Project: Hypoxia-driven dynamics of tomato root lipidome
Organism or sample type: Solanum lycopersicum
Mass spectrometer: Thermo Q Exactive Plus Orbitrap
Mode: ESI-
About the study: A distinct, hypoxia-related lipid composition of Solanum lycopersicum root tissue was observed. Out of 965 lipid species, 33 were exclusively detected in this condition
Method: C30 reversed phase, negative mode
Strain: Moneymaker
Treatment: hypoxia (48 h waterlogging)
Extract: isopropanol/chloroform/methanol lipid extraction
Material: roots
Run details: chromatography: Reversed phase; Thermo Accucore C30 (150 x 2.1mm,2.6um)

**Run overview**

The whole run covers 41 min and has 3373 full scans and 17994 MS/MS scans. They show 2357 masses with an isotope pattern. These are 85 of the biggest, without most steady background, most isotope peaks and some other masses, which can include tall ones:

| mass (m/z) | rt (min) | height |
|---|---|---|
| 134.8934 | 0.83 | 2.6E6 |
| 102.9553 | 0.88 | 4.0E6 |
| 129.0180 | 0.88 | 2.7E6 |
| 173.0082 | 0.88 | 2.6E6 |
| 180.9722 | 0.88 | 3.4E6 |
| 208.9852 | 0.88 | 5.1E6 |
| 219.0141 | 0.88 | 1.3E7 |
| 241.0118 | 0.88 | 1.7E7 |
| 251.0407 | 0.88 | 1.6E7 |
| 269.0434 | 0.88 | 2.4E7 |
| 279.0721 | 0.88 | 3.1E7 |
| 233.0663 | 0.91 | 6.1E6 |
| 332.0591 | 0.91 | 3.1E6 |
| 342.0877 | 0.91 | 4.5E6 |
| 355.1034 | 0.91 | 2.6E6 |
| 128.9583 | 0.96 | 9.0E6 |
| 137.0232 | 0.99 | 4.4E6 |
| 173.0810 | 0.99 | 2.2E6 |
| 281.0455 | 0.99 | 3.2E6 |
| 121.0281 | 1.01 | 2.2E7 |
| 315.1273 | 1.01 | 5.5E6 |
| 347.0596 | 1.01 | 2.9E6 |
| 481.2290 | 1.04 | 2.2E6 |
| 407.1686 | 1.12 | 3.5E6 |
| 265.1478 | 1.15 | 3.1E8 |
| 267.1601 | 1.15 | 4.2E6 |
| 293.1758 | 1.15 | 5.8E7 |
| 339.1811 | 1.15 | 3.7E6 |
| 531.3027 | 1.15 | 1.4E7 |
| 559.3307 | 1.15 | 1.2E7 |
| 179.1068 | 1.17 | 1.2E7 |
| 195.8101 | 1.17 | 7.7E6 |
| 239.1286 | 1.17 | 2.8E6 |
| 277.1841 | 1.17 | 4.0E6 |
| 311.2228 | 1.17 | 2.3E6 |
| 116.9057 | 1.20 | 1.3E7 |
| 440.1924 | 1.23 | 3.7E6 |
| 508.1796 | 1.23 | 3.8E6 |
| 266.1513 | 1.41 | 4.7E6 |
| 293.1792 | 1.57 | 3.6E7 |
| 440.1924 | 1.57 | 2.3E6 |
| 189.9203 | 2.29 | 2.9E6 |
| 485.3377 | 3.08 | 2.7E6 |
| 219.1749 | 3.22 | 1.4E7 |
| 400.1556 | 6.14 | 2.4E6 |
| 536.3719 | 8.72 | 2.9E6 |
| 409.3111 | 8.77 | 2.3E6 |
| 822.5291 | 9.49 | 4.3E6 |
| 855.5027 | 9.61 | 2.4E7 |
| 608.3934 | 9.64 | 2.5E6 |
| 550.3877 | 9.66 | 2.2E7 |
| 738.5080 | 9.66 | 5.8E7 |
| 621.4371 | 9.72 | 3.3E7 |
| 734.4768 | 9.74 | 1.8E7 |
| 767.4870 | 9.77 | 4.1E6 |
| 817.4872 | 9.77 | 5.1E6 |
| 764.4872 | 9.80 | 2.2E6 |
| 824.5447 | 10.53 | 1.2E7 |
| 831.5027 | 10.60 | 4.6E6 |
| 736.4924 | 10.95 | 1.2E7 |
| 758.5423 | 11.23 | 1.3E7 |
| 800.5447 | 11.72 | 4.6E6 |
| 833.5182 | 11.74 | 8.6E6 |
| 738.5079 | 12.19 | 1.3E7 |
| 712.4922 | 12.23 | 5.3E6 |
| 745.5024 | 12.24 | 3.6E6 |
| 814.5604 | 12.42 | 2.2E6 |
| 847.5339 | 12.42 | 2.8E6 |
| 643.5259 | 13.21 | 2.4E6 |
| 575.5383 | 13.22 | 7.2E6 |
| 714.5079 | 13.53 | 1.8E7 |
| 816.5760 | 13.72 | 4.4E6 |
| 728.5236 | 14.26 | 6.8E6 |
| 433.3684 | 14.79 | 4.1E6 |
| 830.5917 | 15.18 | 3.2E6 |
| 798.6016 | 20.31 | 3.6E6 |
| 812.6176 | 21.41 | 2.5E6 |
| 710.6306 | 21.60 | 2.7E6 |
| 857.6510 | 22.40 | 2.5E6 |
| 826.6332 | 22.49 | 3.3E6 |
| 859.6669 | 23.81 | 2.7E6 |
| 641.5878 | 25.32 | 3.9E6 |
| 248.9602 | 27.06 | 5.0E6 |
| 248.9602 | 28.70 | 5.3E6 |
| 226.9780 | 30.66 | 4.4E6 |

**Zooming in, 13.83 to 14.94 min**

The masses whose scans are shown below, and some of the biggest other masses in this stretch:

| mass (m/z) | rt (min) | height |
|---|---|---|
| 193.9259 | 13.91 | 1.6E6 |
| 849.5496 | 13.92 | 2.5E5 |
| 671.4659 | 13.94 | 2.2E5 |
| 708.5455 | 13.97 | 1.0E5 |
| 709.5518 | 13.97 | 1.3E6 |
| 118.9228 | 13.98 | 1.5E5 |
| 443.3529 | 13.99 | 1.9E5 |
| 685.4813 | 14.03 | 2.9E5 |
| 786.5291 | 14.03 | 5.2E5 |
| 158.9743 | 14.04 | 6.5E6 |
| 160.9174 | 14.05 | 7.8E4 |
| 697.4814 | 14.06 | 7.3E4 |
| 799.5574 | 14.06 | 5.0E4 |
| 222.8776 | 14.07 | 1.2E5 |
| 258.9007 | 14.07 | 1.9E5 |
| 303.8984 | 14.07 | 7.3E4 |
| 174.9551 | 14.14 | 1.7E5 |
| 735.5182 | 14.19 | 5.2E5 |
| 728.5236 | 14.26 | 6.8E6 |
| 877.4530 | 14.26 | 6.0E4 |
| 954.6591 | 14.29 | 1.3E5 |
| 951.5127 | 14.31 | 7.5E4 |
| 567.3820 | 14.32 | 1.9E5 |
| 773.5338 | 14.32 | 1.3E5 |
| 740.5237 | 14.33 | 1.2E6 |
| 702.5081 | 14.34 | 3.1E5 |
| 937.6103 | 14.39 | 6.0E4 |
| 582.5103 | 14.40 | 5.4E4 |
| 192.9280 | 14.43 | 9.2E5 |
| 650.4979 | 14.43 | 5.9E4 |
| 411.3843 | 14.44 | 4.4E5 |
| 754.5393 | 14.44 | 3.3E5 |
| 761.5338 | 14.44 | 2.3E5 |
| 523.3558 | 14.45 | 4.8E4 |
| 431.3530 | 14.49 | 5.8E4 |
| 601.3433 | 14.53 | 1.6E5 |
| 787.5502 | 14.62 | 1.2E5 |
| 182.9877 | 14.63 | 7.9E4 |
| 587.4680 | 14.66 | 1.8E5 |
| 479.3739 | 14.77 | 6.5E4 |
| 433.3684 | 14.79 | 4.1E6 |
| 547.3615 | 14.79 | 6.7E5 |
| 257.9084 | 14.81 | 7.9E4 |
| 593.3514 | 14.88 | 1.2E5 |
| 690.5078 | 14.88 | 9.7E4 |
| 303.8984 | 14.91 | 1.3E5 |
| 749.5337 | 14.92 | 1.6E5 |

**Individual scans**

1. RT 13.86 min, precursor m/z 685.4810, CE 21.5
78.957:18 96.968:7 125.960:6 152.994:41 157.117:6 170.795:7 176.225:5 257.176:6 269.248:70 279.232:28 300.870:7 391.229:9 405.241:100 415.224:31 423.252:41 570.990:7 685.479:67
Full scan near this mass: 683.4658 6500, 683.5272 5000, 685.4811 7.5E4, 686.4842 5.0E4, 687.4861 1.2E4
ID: The fragments point to phosphatidic acid: PA 17:0_18:2, C38H71O8P, [M-H]-. Double-bond positions are not determined.
Annotated peaks:
  685.479: C38H70O8P- precursor
  423.252: C20H40O7P-
  415.224: C21H36O6P-
  405.241: C20H38O6P-
  279.232: C18H31O2-
  269.248: C17H33O2-
  257.176: C14H25O4-

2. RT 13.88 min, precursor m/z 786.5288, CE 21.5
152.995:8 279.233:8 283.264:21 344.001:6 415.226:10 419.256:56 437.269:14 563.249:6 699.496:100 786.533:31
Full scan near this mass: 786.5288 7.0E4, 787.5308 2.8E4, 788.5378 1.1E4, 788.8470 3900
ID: Level 3: PS 18:0_18:2 | C42H78NO10P | [M-H]-.
Annotated peaks:
  786.533: C42H77NO10P- precursor
  699.496: C39H72O8P- (C3H5NO2 lost)
  437.269: C24H40NO4P-•
  419.256: C21H40O6P-
  415.226: C21H36O6P-
  283.264: C18H35O2-
  279.233: C18H31O2-
  152.995: C3H6O5P-

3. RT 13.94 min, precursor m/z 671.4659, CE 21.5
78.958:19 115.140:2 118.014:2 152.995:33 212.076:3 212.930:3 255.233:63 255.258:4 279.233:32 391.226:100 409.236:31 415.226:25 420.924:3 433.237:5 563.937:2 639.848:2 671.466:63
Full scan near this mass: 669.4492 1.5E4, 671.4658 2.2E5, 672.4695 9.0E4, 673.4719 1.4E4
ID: Lipid: PA 16:0_18:2 (C37H69O8P, [M-H]-). Double-bond positions are not determined.
Annotated peaks:
  671.466: C37H68O8P- precursor
  409.236: C19H38O7P-
  391.226: C19H36O6P-
  279.233: C18H31O2-
  255.233: C16H31O2-

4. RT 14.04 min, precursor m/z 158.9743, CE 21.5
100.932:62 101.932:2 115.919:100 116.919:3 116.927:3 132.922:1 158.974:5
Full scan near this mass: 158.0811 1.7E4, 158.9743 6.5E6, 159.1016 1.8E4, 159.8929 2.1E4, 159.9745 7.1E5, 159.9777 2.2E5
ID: Likely inorganic or metal-containing ion. Estimated probability 0.80.

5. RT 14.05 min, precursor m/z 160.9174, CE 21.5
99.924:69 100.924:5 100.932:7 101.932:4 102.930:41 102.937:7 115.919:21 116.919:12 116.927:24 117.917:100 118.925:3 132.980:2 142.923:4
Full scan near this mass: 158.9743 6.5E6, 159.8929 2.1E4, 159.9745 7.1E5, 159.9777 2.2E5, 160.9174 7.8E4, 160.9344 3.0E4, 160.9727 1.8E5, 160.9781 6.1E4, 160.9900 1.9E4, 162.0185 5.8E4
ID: Likely inorganic or metal-containing ion. Estimated probability 0.80. The spectrum may be mixed.

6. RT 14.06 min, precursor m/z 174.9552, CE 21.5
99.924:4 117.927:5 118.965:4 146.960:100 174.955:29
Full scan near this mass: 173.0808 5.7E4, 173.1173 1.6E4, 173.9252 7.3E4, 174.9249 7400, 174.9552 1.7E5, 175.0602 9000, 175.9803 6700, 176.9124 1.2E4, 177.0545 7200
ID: Likely inorganic or metal-containing ion. Estimated probability 0.80.

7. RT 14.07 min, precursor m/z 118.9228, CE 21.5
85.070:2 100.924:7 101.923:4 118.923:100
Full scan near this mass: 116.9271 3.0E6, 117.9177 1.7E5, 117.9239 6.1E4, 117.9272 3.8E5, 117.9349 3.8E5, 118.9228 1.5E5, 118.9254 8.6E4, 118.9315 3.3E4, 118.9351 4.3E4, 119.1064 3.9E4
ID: Likely inorganic or metal-containing ion. A better scan would help confirm this. Estimated probability 0.78. The spectrum may be mixed.

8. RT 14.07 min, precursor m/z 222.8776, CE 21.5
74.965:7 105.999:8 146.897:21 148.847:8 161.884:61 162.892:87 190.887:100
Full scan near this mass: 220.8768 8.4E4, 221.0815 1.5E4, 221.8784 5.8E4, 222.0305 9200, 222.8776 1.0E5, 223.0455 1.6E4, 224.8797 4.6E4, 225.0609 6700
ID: Likely inorganic or metal-containing ion. Estimated probability 0.80.

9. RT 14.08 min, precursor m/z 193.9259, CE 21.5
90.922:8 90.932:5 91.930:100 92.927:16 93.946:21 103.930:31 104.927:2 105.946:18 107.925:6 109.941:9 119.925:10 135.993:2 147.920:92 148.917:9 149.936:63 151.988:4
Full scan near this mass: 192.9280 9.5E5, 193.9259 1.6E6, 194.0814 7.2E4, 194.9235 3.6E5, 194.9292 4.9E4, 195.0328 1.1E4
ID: Likely inorganic or metal-containing ion. Estimated probability 0.80.

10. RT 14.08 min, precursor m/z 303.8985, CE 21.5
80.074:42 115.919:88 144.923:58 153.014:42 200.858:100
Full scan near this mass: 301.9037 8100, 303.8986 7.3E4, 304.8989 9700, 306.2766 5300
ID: Likely inorganic or metal-containing ion. Estimated probability 0.65.

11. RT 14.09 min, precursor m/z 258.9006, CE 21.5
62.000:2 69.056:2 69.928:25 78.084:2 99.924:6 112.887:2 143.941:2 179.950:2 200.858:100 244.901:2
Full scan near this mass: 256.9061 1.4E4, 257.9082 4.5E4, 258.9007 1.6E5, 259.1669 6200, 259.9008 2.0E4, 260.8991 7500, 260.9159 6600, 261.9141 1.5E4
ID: Likely inorganic or metal-containing ion. A better scan would help confirm this. Estimated probability 0.78.

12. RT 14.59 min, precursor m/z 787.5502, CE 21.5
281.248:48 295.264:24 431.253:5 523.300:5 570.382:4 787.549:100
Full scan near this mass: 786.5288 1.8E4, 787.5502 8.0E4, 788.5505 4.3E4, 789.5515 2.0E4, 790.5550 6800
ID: Tentative composition C43H80O10P-. Estimated probability 0.51.
Annotated peaks:
  787.549: C43H80O10P- precursor
  295.264: C19H35O2-
  281.248: C18H33O2-

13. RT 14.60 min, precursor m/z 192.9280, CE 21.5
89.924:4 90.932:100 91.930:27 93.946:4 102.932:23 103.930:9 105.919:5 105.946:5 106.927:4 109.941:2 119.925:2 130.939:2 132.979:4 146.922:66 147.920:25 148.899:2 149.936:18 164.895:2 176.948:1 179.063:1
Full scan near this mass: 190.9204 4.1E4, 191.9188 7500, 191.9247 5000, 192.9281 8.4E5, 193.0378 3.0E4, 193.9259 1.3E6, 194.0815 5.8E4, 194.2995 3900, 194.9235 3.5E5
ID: Likely inorganic or metal-containing ion. Estimated probability 0.80.

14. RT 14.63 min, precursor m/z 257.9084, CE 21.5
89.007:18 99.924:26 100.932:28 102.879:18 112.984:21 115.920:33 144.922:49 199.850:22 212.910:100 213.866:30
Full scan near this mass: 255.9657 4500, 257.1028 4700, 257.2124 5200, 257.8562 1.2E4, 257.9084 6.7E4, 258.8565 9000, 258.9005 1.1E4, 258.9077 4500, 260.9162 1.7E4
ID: Likely inorganic or metal-containing ion. Estimated probability 0.80.

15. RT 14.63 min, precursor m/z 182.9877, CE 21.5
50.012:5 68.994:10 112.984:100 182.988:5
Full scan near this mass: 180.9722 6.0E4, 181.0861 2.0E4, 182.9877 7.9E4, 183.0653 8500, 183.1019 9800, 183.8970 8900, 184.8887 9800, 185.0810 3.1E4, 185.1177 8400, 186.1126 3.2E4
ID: Likely inorganic or metal-containing ion. A better scan would help confirm this. Estimated probability 0.78.

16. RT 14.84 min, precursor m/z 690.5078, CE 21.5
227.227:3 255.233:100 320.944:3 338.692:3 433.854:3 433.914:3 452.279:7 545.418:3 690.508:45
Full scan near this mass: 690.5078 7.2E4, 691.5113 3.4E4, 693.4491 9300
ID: A weak lead: PE 32:0, C37H74NO8P, [M-H]-. Estimated probability 0.56.
Annotated peaks:
  690.508: C37H73NO8P- precursor
  452.279: C21H43NO7P-
  255.233: C16H31O2-

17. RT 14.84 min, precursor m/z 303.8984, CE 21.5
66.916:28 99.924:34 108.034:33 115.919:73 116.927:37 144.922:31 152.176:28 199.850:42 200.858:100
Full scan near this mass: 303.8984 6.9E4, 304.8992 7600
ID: Likely inorganic or metal-containing ion. Estimated probability 0.80.

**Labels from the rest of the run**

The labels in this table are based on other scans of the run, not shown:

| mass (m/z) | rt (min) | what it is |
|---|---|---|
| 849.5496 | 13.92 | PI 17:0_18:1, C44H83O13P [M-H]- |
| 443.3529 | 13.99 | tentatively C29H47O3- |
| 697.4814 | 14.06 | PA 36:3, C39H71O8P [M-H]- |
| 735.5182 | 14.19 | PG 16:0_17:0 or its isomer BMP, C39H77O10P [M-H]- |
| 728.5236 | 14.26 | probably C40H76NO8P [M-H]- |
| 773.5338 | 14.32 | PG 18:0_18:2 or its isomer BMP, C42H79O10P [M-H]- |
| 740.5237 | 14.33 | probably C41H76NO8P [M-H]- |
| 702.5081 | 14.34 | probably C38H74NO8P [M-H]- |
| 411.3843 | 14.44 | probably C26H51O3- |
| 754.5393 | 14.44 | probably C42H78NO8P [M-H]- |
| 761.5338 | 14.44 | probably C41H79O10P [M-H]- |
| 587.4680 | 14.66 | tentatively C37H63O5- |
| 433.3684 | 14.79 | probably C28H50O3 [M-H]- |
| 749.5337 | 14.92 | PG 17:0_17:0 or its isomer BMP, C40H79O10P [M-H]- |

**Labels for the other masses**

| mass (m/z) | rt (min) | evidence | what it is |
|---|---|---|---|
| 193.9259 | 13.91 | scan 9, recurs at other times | probably an inorganic or metal-containing ion (perhaps background, or a peak's tail) |
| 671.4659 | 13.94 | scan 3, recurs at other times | PA 16:0_18:2, C37H69O8P [M-H]- (perhaps background, or a peak's tail) |
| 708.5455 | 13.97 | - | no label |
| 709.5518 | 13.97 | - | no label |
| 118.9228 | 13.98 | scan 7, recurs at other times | probably an inorganic or metal-containing ion (perhaps background, or a peak's tail) |
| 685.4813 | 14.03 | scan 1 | PA 17:0_18:2, C38H71O8P [M-H]- |
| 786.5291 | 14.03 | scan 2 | PS 18:0_18:2, C42H78NO10P [M-H]- |
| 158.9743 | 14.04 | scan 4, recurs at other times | probably an inorganic or metal-containing ion (perhaps background, or a peak's tail) |
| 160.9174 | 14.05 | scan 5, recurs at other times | probably an inorganic or metal-containing ion (perhaps background, or a peak's tail) |
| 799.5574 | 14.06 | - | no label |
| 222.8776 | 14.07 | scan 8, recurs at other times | probably an inorganic or metal-containing ion (perhaps background, or a peak's tail) |
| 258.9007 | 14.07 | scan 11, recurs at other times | probably an inorganic or metal-containing ion (perhaps background, or a peak's tail) |
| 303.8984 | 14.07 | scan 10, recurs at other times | probably an inorganic or metal-containing ion (perhaps background, or a peak's tail) |
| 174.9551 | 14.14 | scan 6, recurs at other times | probably an inorganic or metal-containing ion (perhaps background, or a peak's tail) |
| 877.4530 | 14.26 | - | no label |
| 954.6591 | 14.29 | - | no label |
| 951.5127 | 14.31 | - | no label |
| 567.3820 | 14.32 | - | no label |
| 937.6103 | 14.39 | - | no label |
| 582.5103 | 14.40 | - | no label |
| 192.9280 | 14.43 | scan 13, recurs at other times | probably an inorganic or metal-containing ion (perhaps background, or a peak's tail) |
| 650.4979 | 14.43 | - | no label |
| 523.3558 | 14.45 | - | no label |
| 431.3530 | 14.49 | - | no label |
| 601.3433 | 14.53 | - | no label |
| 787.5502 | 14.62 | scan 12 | tentatively C43H80O10P- |
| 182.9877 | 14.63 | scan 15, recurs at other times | probably an inorganic or metal-containing ion (perhaps background, or a peak's tail) |
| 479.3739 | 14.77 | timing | probably [M+HCOO]- of the molecule that gives 433.3684 (C28H50O3) |
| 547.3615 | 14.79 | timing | probably [M+CF3COO]- of the molecule that gives 433.3684 (C28H50O3) |
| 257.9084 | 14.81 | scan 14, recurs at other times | probably an inorganic or metal-containing ion (perhaps background, or a peak's tail) |
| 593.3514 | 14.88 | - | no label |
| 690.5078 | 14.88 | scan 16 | tentatively PE 32:0, C37H74NO8P [M-H]- |
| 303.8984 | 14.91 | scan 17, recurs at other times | probably an inorganic or metal-containing ion (perhaps background, or a peak's tail) |

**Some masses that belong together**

- At 14.79 min, 3 masses probably come from one molecule, C28H50O3: 433.3684 [M-H]-, 479.3739 [M+HCOO]- and 547.3615 [M+CF3COO]-.